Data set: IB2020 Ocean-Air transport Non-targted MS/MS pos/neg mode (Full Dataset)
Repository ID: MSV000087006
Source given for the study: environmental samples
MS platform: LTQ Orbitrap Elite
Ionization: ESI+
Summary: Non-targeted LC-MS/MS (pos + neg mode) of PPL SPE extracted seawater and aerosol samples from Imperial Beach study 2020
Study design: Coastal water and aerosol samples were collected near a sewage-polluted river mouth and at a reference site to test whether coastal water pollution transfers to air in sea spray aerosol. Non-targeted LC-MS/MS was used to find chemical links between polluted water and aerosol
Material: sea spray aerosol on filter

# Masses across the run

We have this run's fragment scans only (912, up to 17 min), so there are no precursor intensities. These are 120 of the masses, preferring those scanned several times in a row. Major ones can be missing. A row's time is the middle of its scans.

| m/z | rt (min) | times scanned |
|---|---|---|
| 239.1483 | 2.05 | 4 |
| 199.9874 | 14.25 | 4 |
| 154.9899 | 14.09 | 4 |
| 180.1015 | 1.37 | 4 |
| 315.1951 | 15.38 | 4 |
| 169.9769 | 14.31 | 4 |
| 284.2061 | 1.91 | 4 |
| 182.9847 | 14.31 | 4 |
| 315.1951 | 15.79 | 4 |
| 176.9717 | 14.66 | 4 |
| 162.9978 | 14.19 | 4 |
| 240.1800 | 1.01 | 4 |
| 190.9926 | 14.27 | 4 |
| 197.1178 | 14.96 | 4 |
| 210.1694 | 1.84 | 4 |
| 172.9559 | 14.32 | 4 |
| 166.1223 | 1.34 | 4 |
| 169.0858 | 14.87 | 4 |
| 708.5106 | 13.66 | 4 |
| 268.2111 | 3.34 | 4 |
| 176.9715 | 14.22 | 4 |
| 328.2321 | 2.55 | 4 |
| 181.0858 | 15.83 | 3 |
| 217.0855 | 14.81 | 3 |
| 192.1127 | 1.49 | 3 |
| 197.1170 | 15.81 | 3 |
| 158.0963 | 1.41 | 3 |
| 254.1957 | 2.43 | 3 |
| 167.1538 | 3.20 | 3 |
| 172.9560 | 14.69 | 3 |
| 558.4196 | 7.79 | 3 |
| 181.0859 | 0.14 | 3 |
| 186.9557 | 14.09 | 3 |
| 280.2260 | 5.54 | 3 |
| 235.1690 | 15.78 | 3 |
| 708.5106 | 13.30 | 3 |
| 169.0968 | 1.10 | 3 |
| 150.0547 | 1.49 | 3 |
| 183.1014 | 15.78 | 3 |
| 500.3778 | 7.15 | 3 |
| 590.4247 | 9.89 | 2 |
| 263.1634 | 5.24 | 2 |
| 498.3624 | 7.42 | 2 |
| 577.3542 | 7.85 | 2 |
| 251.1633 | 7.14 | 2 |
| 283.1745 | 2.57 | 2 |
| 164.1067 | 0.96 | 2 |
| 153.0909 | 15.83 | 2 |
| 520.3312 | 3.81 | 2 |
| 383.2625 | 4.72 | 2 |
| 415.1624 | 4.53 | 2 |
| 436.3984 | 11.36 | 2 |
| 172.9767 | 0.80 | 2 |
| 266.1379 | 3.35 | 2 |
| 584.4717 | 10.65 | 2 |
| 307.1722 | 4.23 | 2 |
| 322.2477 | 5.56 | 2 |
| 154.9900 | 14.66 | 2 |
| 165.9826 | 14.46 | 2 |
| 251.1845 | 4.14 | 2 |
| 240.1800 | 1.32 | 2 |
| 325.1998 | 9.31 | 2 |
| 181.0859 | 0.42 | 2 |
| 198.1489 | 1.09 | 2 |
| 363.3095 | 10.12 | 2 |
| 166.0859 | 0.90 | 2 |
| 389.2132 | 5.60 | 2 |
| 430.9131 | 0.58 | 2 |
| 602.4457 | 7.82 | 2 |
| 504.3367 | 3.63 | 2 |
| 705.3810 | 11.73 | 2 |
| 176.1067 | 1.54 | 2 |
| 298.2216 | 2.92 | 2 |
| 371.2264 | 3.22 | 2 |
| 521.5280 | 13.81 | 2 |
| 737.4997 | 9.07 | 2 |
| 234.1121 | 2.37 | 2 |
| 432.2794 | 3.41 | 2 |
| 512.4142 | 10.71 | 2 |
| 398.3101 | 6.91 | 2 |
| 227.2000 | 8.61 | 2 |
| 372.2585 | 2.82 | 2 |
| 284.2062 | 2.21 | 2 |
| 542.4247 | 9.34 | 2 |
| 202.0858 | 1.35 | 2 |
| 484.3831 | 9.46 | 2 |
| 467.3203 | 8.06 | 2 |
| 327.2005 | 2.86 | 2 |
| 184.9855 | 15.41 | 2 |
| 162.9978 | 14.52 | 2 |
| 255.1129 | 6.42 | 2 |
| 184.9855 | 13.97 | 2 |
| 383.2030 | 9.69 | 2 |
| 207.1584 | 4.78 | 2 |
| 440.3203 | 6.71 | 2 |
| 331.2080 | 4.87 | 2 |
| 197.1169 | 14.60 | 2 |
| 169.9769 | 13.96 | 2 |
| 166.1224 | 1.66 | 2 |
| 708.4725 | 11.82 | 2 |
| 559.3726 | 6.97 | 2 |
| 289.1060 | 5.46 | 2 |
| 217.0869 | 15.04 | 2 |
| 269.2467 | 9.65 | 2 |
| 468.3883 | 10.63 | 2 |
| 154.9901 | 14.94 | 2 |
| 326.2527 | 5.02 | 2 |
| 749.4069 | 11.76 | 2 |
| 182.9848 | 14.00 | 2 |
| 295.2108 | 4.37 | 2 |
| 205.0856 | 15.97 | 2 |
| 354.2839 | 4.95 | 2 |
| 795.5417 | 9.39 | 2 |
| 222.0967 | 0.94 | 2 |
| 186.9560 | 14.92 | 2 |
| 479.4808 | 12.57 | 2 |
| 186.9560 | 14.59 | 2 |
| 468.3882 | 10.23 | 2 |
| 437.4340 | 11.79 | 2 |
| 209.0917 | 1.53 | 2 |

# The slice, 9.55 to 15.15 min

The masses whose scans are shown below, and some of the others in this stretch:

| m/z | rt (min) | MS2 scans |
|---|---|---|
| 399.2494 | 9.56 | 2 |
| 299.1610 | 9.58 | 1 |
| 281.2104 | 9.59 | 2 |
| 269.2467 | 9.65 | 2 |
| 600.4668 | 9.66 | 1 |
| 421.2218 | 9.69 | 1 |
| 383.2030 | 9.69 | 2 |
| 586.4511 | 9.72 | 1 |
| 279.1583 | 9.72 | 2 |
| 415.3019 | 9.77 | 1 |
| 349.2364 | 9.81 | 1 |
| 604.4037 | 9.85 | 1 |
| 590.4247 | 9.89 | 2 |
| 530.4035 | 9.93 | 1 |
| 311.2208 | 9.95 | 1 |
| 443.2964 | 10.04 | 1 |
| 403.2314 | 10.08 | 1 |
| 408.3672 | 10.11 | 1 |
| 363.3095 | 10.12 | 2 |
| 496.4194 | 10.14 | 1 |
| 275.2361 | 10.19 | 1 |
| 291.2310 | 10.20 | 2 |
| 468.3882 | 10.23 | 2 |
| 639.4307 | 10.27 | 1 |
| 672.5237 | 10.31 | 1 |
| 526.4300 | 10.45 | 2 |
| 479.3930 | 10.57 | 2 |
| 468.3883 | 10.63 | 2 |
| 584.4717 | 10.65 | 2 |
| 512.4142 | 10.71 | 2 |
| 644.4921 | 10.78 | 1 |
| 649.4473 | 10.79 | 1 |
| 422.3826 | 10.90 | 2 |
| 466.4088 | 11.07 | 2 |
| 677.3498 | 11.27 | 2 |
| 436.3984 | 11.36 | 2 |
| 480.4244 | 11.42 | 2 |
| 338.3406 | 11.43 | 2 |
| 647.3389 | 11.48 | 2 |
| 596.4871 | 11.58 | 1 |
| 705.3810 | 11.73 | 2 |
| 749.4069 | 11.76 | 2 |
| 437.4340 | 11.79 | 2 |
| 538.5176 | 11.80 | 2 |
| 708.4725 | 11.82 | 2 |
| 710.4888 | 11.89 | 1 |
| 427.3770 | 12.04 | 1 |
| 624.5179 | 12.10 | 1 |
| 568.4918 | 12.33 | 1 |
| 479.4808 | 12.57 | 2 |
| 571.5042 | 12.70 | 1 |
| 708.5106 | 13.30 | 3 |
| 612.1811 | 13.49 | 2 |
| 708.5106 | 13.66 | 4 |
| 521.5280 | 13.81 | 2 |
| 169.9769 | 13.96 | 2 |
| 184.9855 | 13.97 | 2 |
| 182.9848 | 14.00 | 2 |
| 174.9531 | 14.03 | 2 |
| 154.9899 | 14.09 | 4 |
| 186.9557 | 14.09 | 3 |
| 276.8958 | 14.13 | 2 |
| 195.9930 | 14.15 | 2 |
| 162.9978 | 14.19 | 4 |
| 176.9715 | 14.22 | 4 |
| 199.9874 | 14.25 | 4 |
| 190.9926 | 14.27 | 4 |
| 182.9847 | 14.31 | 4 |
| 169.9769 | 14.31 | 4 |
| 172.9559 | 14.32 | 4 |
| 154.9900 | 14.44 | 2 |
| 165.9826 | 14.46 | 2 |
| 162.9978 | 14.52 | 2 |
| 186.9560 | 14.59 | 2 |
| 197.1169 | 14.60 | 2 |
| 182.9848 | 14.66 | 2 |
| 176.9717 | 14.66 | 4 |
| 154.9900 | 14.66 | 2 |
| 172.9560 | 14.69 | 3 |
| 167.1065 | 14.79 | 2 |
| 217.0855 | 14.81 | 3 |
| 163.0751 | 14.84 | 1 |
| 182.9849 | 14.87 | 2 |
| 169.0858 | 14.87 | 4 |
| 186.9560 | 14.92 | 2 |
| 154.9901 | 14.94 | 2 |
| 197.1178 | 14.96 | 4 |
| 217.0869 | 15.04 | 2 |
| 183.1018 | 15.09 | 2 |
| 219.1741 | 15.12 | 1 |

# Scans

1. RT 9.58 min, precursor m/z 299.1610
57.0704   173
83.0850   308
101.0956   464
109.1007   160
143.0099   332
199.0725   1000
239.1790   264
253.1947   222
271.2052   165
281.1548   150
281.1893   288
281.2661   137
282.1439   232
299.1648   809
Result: [M+H]+ of C12H27O6P; best candidate, uncertain: Bis(2-butoxyethyl) hydrogen phosphate, CCCCOCCOP(=O)(O)OCCOCCCC.
Ranked candidates for C12H27O6P [M+H]+: 0.68 Bis(2-butoxyethyl) hydrogen phosphate, CCCCOCCOP(=O)(O)OCCOCCCC; 0.32 something else
Peaks: m/z 57.0704 C4H9+; m/z 83.0850 C6H11+; m/z 101.0956 C6H13O+ loss of C6H15O5P; m/z 109.1007 C8H13+; m/z 143.0099 C2H8O5P+ loss of C10H20O; m/z 199.0725 C6H16O5P+ loss of C6H12O

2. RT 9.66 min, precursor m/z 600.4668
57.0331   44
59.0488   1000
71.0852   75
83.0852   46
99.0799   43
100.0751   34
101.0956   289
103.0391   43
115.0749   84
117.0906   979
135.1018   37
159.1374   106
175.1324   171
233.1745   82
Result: Ion C30H66NO10+, likely [M+NH4]+ of C30H62O10; structure open.
Peaks: m/z 57.0331 C3H5O+; m/z 59.0488 C3H7O+; m/z 71.0852 C5H11+; m/z 83.0852 C6H11+; m/z 99.0799 C6H11O+; m/z 101.0956 C6H13O+; m/z 103.0391 C4H7O3+; m/z 115.0749 C6H11O2+; m/z 117.0906 C6H13O2+; m/z 159.1374 C9H19O2+; m/z 175.1324 C9H19O3+; m/z 233.1745 C12H25O4+

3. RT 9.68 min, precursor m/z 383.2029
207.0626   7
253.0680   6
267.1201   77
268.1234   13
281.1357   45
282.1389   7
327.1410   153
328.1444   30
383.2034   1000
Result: Likely Tributyl citrate, CCCCOC(=O)CC(O)(CC(=O)OCCCC)C(=O)OCCCC (C18H32O7, [M+Na]+).
Ranked candidates for C18H32O7 [M+Na]+: 0.86 Tributyl citrate, CCCCOC(=O)CC(O)(CC(=O)OCCCC)C(=O)OCCCC; 0.06 tris(2-methylpropyl) 2-hydroxypropane-1,2,3-tricarboxylate, CC(C)COC(=O)CC(O)(CC(=O)OCC(C)C)C(=O)OCC(C)C; 0.08 something else
Peaks: m/z 207.0626 C9H12NaO4+ loss of C9H20O3; m/z 253.0680 C10H14NaO6+ loss of C8H18O; m/z 267.1201 C12H20NaO5+ loss of C6H12O2; m/z 281.1357 C13H22NaO5+ loss of C5H10O2; m/z 327.1410 C14H24NaO7+ loss of C4H8; m/z 383.2034 C18H32NaO7+ precursor

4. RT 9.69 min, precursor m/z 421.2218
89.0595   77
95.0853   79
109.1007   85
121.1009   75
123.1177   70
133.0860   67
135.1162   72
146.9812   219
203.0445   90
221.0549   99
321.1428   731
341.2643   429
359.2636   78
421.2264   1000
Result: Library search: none. Formula: undetermined. Neutral losses: SO3 to 341.2643. Small ions: 135.1162 C10H15+, 121.1009 C9H13+, 109.1007 C8H13+, 95.0853 C7H11+, 89.0595 C4H9O2+.

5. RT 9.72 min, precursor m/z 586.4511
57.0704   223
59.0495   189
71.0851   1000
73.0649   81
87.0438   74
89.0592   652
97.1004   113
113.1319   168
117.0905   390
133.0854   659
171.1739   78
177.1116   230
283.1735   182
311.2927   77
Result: [M+NH4]+ of C29H60O10; a weak lead is CCCCCCCCCCCOCCOCCOCCOCCOCCOCCOCCOCCOCCO or something close to it. Class: Organooxygen compounds.
Peaks: m/z 57.0704 C4H9+; m/z 59.0495 C3H7O+; m/z 71.0851 C5H11+; m/z 73.0649 C4H9O+; m/z 87.0438 C4H7O2+; m/z 89.0592 C4H9O2+; m/z 97.1004 C7H13+; m/z 113.1319 C8H17+; m/z 117.0905 C6H13O2+; m/z 133.0854 C6H13O3+; m/z 171.1739 C11H23O+; m/z 177.1116 C8H17O4+; m/z 283.1735 C12H27O7+; m/z 311.2927 C20H39O2+

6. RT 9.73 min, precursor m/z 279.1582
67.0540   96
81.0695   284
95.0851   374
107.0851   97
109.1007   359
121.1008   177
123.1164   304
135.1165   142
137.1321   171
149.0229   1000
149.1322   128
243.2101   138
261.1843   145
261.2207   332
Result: Ion C16H23O4+, likely [M+H]+ of C16H22O4; structure open.
Ranked candidates for C16H22O4 [M+H]+: 0.20 Dibutyl phthalate, CCCCOC(=O)c1ccccc1C(=O)OCCCC; 0.11 Diisobutyl phthalate, CC(C)COC(=O)c1ccccc1C(=O)OCC(C)C; 0.06 MEHP, CCCCC(CC)COC(=O)c1ccccc1C(=O)O; 0.04 Octyl hydrogen phthalate, CCCCCCCCOC(=O)c1ccccc1C(=O)O; 0.59 something else
Peaks: m/z 67.0540 C5H7+; m/z 81.0695 C6H9+ loss of C10H14O4; m/z 95.0851 C7H11+ loss of C9H12O4; m/z 107.0851 C8H11+ loss of C8H12O4; m/z 109.1007 C8H13+ loss of C8H10O4; m/z 121.1008 C9H13+ loss of C7H10O4; m/z 123.1164 C9H15+ loss of C7H8O4; m/z 135.1165 C10H15+ loss of C6H8O4; m/z 137.1321 C10H17+ loss of C6H6O4; m/z 149.0229 C8H5O3+ loss of C8H18O; m/z 149.1322 C11H17+ loss of C5H6O4

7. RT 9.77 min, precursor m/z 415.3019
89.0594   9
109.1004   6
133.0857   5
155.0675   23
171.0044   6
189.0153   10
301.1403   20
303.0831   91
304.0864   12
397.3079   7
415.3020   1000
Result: Ion formula C21H44NaO6+; adduct and structure open. This ion alone may not settle the call.

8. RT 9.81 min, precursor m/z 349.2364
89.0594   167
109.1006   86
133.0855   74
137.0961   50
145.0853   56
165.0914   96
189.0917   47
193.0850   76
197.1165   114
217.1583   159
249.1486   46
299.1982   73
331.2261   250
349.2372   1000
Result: [M+H]+ of C21H32O4; best candidate, uncertain: COC(=O)CC1(C)CCC2(O1)C(C)=CC(=O)C1C(C)(C)CCCC12C.
Ranked candidates for C21H32O4 [M+H]+: 0.56 COC(=O)CC1(C)CCC2(O1)C(C)=CC(=O)C1C(C)(C)CCCC12C; 0.44 something else
Peaks: m/z 109.1006 C8H13+; m/z 137.0961 C9H13O+; m/z 145.0853 C7H13O3+; m/z 193.0850 C11H13O3+ loss of C10H20O; m/z 197.1165 C11H17O3+ loss of C10H16O; m/z 217.1583 C15H21O+ loss of C6H12O3; m/z 331.2261 C21H31O3+ loss of H2O; m/z 349.2372 C21H33O4+ precursor

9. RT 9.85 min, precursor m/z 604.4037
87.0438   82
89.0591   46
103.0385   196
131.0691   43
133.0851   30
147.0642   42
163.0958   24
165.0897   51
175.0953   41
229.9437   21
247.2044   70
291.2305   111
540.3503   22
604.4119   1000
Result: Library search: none. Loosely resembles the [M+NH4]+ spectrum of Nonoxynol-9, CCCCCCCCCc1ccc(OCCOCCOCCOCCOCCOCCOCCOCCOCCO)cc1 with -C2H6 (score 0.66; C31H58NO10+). Tentative formulas, best first: C31H58NO10+ 0.51. If C31H58NO10+: fragments: 540.3503 C29H50NO8+, 291.2305 C19H31O2+, 247.2044 C17H27O+, 175.0953 C8H15O4+, 165.0897 C10H13O2+, 163.0958 C7H15O4+, 147.0642 C6H11O4+, 133.0851 C6H13O3+, 131.0691 C6H11O3+, 103.0385 C4H7O3+, 89.0591 C4H9O2+, 87.0438 C4H7O2+.

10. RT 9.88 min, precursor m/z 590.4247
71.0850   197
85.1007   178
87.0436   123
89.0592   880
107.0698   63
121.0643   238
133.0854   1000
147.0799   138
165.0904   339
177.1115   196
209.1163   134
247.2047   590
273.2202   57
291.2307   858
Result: [M+NH4]+ of C31H56O9; a weak lead is CCCCCCCCCc1ccc(OCCOCCOCCOCCOCCOCCOCCOCCO)cc1 or something close to it. Class: Phenol ethers.
Ranked candidates for C31H56O9 [M+NH4]+: 0.30 CCCCCCCCCc1ccc(OCCOCCOCCOCCOCCOCCOCCOCCO)cc1; 0.20 CCCCCCC(C)(C)c1ccc(OCCOCCOCCOCCOCCOCCOCCOCCO)cc1; 0.50 something else
Peaks: m/z 71.0850 C5H11+; m/z 85.1007 C6H13+; m/z 87.0436 C4H7O2+; m/z 107.0698 C4H11O3+; m/z 121.0643 C8H9O+; m/z 147.0799 C10H11O+; m/z 165.0904 C10H13O2+; m/z 209.1163 C12H17O3+; m/z 247.2047 C17H27O+; m/z 273.2202 C19H29O+; m/z 291.2307 C19H31O2+

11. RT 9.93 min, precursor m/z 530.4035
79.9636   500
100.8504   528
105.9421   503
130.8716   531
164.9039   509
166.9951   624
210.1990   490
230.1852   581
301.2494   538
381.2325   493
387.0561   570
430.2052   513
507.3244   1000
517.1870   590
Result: Ion formula C29H56NO7+; adduct and structure open. This scan alone may not settle the call. Some main peaks are unassigned, so the spectrum may be mixed.

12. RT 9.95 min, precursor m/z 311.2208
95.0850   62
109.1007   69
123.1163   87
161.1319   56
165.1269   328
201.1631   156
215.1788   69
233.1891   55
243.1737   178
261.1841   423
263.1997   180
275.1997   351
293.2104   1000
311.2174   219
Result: Ion formula C18H31O4+; adduct and structure open.
Peaks: m/z 95.0850 C7H11+; m/z 109.1007 C8H13+; m/z 123.1163 C9H15+ loss of C9H16O4; m/z 161.1319 C12H17+ loss of C6H14O4; m/z 165.1269 C11H17O+ loss of C7H14O3; m/z 201.1631 C15H21+; m/z 215.1788 C16H23+; m/z 233.1891 C16H25O+ loss of C2H6O3; m/z 243.1737 C17H23O+; m/z 261.1841 C17H25O2+; m/z 263.1997 C17H27O2+ loss of CH4O2; m/z 275.1997 C18H27O2+ loss of 2 H2O; m/z 293.2104 C18H29O3+ loss of H2O; m/z 311.2174 C18H31O4+ precursor

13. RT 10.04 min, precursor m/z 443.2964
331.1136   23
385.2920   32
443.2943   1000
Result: Best ion formula, uncertain: C22H44NaO7+.
Ranked candidates for C22H44O7 [M+Na]+: 0.13 3,6,9,12,15-Pentaoxaheptacosanoicacid, CCCCCCCCCCCCOCCOCCOCCOCCOCC(=O)O; 0.87 something else
Peaks: m/z 385.2920 C20H42NaO5+ loss of C2H2O2; m/z 443.2943 C22H44NaO7+ precursor

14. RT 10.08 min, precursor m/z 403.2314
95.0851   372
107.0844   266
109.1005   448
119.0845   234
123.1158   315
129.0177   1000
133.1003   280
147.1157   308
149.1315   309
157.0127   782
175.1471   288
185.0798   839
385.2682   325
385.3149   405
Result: Best ion formula, uncertain: C20H35O8+.
Peaks: m/z 95.0851 C7H11+; m/z 107.0844 C8H11+; m/z 109.1005 C8H13+; m/z 119.0845 C9H11+; m/z 123.1158 C9H15+; m/z 129.0177 C5H5O4+; m/z 133.1003 C10H13+; m/z 147.1157 C11H15+; m/z 149.1315 C11H17+; m/z 157.0127 C6H5O5+; m/z 175.1471 C13H19+; m/z 185.0798 C9H13O4+

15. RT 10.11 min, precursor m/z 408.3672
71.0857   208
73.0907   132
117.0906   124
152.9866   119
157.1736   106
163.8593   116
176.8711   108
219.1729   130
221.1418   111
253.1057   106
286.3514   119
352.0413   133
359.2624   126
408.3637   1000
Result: Ion formula C22H50NO5+; adduct and structure open. This scan alone may not settle the call.

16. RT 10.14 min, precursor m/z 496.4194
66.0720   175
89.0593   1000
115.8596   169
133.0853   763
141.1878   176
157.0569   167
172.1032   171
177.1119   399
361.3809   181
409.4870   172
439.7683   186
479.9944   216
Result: Ion C26H58NO7+, likely [M+NH4]+ of C26H54O7; structure open. This scan alone may not settle the call.
Ranked candidates for C26H54O7 [M+NH4]+: 0.28 3,6,9,12,15,18-Hexaoxadotriacontan-1-ol, CCCCCCCCCCCCCCOCCOCCOCCOCCOCCOCCO; 0.05 CCCCCCCCCCCCC(C)OCCOCCOCCOCCOCCOCCO (in silico); 0.67 something else

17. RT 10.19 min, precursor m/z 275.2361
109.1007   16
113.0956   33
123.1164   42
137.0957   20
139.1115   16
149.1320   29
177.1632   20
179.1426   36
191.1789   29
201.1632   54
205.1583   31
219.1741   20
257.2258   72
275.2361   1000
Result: Ion formula C19H31O+; adduct and structure open.
Peaks: m/z 109.1007 C8H13+ loss of C11H18O; m/z 113.0956 C7H13O+ loss of C12H18; m/z 123.1164 C9H15+ loss of C10H16O; m/z 137.0957 C9H13O+ loss of C10H18; m/z 139.1115 C9H15O+ loss of C10H16; m/z 149.1320 C11H17+ loss of C8H14O; m/z 177.1632 C13H21+ loss of C6H10O; m/z 179.1426 C12H19O+ loss of C7H12; m/z 191.1789 C14H23+ loss of C5H8O; m/z 201.1632 C15H21+ loss of C4H10O; m/z 205.1583 C14H21O+ loss of C5H10; m/z 219.1741 C15H23O+ loss of C4H8; m/z 257.2258 C19H29+ loss of H2O; m/z 275.2361 C19H31O+ precursor

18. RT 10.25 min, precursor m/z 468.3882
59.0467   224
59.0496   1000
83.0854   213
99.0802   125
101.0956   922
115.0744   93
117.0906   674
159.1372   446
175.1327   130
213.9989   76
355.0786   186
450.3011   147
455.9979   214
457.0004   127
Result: Ion C24H54NO7+, likely [M+NH4]+ of C24H50O7; structure open. Class: Organooxygen compounds. This scan alone may not settle the call.
Ranked candidates for C24H50O7 [M+NH4]+: 0.10 Hexaethylene glycol monododecyl ether, CCCCCCCCCCCCOCCOCCOCCOCCOCCOCCO; 0.07 CCCCCCCCCCC(C)OCCOCCOCCOCCOCCOCCO (in silico); 0.03 CC(C)CC(C)CC(CC(C)C)OCCOCCOCCOCCOCCOCCO; 0.80 something else
Peaks: m/z 59.0496 C3H7O+; m/z 83.0854 C6H11+; m/z 99.0802 C6H11O+; m/z 101.0956 C6H13O+; m/z 115.0744 C6H11O2+; m/z 117.0906 C6H13O2+; m/z 159.1372 C9H19O2+; m/z 175.1327 C9H19O3+

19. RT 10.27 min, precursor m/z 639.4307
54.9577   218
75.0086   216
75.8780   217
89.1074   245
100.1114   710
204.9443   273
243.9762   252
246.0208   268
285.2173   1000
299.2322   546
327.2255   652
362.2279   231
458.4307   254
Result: Ion formula C33H59N4O8+; adduct and structure open. This scan alone may not settle the call.

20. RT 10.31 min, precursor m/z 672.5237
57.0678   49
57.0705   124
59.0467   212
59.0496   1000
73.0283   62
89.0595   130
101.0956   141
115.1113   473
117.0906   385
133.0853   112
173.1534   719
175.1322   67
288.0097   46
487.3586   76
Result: Ion C34H74NO11+, likely [M+NH4]+ of C34H70O11; structure open.
Ranked candidates for C34H70O11 [M+NH4]+: 0.23 CCCCOC(C)COC(C)COC(C)COC(C)COC(C)COC(C)COC(C)COC(C)COC(C)COC(C)CO; 0.15 CCCCOCC(C)OCC(C)OCC(C)OCC(C)OCC(C)OCC(C)OCC(C)OCC(C)OCC(C)OCC(C)O (in silico); 0.62 something else
Peaks: m/z 57.0705 C4H9+; m/z 59.0496 C3H7O+; m/z 73.0283 C3H5O2+; m/z 89.0595 C4H9O2+; m/z 101.0956 C6H13O+; m/z 115.1113 C7H15O+; m/z 117.0906 C6H13O2+; m/z 133.0853 C6H13O3+; m/z 173.1534 C10H21O2+; m/z 175.1322 C9H19O3+

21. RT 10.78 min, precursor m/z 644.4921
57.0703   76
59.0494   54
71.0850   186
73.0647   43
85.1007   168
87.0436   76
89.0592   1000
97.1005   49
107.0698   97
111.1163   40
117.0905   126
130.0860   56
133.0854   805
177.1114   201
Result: [M+NH4]+ of C32H66O11; a weak lead is CCCCCCCCCCCCOCCOCCOCCOCCOCCOCCOCCOCCOCCOCCO or something close to it. Class: Organooxygen compounds.
Peaks: m/z 57.0703 C4H9+; m/z 59.0494 C3H7O+; m/z 71.0850 C5H11+; m/z 73.0647 C4H9O+; m/z 85.1007 C6H13+; m/z 87.0436 C4H7O2+; m/z 89.0592 C4H9O2+; m/z 97.1005 C7H13+; m/z 107.0698 C4H11O3+; m/z 117.0905 C6H13O2+; m/z 133.0854 C6H13O3+; m/z 177.1114 C8H17O4+

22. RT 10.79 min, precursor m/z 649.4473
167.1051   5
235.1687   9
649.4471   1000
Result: Appears at about the same time as scan 21, and the two masses fit one molecule, C32H66O11, as [M+NH4]+ there and [M+Na]+ here. That would make the ion C32H66NaO11+.
Peaks: m/z 167.1051 C10H15O2+; m/z 235.1687 C15H23O2+; m/z 649.4471 C32H66NaO11+ precursor

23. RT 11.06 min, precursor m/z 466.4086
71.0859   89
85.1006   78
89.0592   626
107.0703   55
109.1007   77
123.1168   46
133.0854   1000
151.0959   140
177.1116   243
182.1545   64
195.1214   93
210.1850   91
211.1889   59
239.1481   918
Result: Ion C25H56NO6+, likely [M+NH4]+ of C25H52O6; structure open. Class: Organooxygen compounds.
Ranked candidates for C25H52O6 [M+NH4]+: 0.53 CCCCCCCCCCCCCCCOCCOCCOCCOCCOCCO; 0.47 something else
Peaks: m/z 71.0859 C5H11+; m/z 85.1006 C6H13+; m/z 107.0703 C4H11O3+; m/z 109.1007 C8H13+; m/z 123.1168 C9H15+; m/z 151.0959 C6H15O4+; m/z 195.1214 C8H19O5+; m/z 210.1850 C13H24NO+; m/z 239.1481 C10H23O6+

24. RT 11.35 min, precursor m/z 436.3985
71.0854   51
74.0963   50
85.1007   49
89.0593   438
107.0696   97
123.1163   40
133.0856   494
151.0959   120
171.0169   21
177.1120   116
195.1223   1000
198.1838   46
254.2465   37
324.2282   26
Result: Ion C24H54NO5+, likely [M+NH4]+ of C24H50O5; structure open.
Ranked candidates for C24H50O5 [M+NH4]+: 0.51 2-[2-[2-(2-hexadecoxyethoxy)ethoxy]ethoxy]ethanol, CCCCCCCCCCCCCCCCOCCOCCOCCOCCO; 0.49 something else
Peaks: m/z 71.0854 C5H11+; m/z 85.1007 C6H13+; m/z 107.0696 C4H11O3+; m/z 123.1163 C9H15+; m/z 151.0959 C6H15O4+; m/z 195.1223 C8H19O5+; m/z 198.1838 C12H24NO+

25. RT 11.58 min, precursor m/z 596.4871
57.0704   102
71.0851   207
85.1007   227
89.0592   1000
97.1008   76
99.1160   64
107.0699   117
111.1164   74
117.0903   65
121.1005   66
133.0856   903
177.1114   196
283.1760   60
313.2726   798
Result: Ion C35H66NO6+, likely [M+NH4]+ of C35H62O6; structure open.
Peaks: m/z 57.0704 C4H9+; m/z 71.0851 C5H11+; m/z 85.1007 C6H13+; m/z 97.1008 C7H13+; m/z 99.1160 C7H15+; m/z 107.0699 C4H11O3+; m/z 111.1164 C8H15+; m/z 117.0903 C6H13O2+; m/z 121.1005 C9H13+; m/z 313.2726 C19H37O3+

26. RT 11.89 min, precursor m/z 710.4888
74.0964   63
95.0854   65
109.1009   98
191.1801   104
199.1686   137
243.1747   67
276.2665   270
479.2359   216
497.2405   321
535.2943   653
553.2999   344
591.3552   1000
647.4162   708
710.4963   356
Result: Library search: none. Formula: undetermined. Small ions: 109.1009 C8H13+, 95.0854 C7H11+, 74.0964 C4H12N+.

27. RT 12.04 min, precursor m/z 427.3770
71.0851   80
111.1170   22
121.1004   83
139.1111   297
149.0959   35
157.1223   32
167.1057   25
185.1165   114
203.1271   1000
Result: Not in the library, but it fragments like Di(2-ethylhexyl) adipate (CCCCC(CC)COC(=O)CCCCC(=O)OCC(CC)CCCC) offset by +56.0626 = +C4H8. Ion C26H51O4+, neutral C26H50O4. The link is tentative.
Peaks: m/z 71.0851 C5H11+; m/z 111.1170 C8H15+; m/z 157.1223 C9H17O2+; m/z 167.1057 C10H15O2+; m/z 185.1165 C10H17O3+; m/z 203.1271 C10H19O4+

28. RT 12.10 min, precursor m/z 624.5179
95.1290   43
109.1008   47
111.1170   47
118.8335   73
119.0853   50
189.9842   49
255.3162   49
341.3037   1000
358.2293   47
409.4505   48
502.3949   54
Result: Best ion formula, uncertain: C37H70NO6+.
Peaks: m/z 109.1008 C8H13+; m/z 111.1170 C8H15+; m/z 119.0853 C9H11+; m/z 341.3037 C21H41O3+

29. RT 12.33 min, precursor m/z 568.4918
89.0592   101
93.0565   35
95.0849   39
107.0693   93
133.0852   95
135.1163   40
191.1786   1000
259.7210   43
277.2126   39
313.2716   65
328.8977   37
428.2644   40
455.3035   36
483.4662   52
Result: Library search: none. Tentative formulas, best first: C34H66NO5+ 0.86. If C34H66NO5+: assigned product ions: 313.2716 C19H37O3+, 191.1786 C14H23+, 107.0693 C4H11O3+.

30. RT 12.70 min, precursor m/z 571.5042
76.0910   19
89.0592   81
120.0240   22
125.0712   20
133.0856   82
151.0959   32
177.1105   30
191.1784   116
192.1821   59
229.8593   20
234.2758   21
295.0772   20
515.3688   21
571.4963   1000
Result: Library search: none. Formula: undetermined. Small ions: 151.0959 C6H15O4+, 133.0856 C6H13O3+, 89.0592 C4H9O2+. Often a marker: 133.0856 (polyethylene glycol unit), 89.0592 (polyethylene glycol unit); isomers are possible.

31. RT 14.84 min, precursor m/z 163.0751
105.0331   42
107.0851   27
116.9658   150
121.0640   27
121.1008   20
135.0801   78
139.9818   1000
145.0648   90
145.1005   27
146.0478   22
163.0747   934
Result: Ion formula C10H11O2+; adduct and structure open.

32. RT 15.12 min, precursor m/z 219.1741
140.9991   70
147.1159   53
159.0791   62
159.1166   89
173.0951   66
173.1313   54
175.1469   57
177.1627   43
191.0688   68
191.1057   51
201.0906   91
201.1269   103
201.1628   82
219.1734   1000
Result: Ion formula C15H23O+; adduct and structure open.

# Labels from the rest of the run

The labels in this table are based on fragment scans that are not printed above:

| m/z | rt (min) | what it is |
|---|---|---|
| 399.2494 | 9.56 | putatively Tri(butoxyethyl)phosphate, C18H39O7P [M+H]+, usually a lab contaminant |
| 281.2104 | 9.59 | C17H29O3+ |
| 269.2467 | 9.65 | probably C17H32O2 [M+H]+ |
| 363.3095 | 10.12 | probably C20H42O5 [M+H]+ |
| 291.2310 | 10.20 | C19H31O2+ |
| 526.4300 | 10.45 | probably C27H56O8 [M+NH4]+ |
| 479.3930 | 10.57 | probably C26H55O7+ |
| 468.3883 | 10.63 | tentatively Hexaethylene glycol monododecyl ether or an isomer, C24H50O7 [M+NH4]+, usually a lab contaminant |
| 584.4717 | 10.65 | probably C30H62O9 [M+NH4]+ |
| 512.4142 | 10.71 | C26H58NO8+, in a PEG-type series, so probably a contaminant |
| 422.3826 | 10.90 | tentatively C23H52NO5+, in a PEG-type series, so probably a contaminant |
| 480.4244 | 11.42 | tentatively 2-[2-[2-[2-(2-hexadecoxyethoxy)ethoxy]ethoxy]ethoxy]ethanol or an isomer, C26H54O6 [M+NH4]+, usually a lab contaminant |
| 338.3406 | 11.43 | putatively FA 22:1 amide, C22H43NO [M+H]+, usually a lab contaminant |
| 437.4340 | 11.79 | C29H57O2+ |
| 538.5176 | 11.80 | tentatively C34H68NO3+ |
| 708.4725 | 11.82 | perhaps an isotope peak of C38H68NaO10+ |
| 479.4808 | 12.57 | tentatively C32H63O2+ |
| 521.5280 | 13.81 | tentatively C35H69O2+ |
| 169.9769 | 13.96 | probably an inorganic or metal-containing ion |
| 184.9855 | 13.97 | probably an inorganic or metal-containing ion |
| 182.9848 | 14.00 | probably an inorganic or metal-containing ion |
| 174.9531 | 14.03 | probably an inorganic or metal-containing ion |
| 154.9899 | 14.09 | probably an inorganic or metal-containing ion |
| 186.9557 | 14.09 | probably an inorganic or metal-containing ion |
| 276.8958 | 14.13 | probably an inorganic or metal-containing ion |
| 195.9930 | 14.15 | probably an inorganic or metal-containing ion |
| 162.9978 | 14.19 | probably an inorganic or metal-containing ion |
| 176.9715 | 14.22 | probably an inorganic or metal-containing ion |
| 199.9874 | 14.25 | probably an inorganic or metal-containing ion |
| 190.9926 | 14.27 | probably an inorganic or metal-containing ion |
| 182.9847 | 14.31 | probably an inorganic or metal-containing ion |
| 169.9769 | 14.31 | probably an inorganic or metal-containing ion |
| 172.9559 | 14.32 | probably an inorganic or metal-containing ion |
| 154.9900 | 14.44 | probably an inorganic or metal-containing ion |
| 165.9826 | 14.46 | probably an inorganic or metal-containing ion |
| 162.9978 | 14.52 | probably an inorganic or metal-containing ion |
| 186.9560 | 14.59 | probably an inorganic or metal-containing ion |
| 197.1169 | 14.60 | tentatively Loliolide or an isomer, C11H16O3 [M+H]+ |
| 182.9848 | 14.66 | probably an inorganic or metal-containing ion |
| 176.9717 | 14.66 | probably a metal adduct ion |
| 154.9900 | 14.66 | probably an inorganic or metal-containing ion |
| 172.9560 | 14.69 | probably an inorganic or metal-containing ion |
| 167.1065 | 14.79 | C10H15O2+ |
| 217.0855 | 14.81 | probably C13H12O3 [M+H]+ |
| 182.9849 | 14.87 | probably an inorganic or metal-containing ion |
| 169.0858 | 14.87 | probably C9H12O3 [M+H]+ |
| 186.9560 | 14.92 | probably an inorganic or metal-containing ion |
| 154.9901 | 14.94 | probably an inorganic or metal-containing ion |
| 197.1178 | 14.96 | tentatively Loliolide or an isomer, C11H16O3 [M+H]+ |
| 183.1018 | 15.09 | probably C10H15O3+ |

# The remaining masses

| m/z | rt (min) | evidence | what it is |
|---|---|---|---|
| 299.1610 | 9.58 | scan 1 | tentatively Bis(2-butoxyethyl) hydrogen phosphate, C12H27O6P [M+H]+, usually a lab contaminant |
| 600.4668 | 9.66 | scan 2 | probably C30H62O10 [M+NH4]+ |
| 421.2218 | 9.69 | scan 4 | unknown |
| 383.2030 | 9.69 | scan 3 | likely Tributyl citrate, C18H32O7 [M+Na]+, usually a lab contaminant |
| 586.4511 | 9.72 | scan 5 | tentatively CCCCCCCCCCCOCCOCCOCCOCCOCCOCCOCCOCCOCCO or an isomer, C29H60O10 [M+NH4]+, usually a lab contaminant |
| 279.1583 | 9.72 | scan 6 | probably C16H22O4 [M+H]+ |
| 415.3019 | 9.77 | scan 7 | probably C21H44NaO6+ |
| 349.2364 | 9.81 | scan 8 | tentatively COC(=O)CC1(C)CCC2(O1)C(C)=CC(=O)C1C(C)(C)CCCC12C, C21H32O4 [M+H]+ |
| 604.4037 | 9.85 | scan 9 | unknown |
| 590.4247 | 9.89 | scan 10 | tentatively CCCCCCCCCc1ccc(OCCOCCOCCOCCOCCOCCOCCOCCO)cc1 or an isomer, C31H56O9 [M+NH4]+, usually a lab contaminant |
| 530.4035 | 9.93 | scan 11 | probably C29H56NO7+ (the spectrum may be mixed) |
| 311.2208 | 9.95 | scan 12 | C18H31O4+ |
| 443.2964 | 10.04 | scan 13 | tentatively C22H44NaO7+ |
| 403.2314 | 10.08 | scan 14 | tentatively C20H35O8+ |
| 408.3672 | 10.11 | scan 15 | probably C22H50NO5+ |
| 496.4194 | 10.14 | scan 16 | probably C26H54O7 [M+NH4]+ |
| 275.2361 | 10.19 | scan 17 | C19H31O+ |
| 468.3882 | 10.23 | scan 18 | probably C24H50O7 [M+NH4]+, in a PEG-type series, so probably a contaminant |
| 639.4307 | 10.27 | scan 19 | probably C33H59N4O8+ |
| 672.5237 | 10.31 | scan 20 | probably C34H70O11 [M+NH4]+ |
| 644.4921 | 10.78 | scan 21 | tentatively CCCCCCCCCCCCOCCOCCOCCOCCOCCOCCOCCOCCOCCOCCO or an isomer, C32H66O11 [M+NH4]+, usually a lab contaminant |
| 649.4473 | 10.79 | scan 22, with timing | probably [M+Na]+ of the molecule that gives 644.4921 (tentatively CCCCCCCCCCCCOCCOCCOCCOCCOCCOCCOCCOCCOCCOCCO or an isomer), usually a lab contaminant |
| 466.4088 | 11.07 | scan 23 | probably C25H52O6 [M+NH4]+, in a PEG-type series, so probably a contaminant |
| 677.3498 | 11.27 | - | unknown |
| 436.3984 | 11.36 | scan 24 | probably C24H50O5 [M+NH4]+ |
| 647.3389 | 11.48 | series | likely an ethoxylated polymer, one of a series with steps of C2H4O |
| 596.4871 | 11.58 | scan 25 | probably C35H62O6 [M+NH4]+ |
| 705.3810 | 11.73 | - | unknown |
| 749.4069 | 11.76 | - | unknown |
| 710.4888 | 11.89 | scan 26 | unknown |
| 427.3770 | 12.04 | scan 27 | C26H51O4+ |
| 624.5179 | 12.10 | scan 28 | tentatively C37H70NO6+ |
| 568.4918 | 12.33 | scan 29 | unknown |
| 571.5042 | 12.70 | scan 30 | unknown |
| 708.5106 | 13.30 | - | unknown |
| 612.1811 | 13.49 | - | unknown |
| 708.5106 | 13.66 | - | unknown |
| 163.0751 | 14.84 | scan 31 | probably C10H11O2+ |
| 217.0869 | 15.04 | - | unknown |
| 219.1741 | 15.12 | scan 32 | probably C15H23O+ |

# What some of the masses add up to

- At 10.78 min, 2 masses probably come from one molecule, tentatively CCCCCCCCCCCCOCCOCCOCCOCCOCCOCCOCCOCCOCCOCCO or an isomer (C32H66O11), usually a lab contaminant: 644.4921 [M+NH4]+ and 649.4473 [M+Na]+.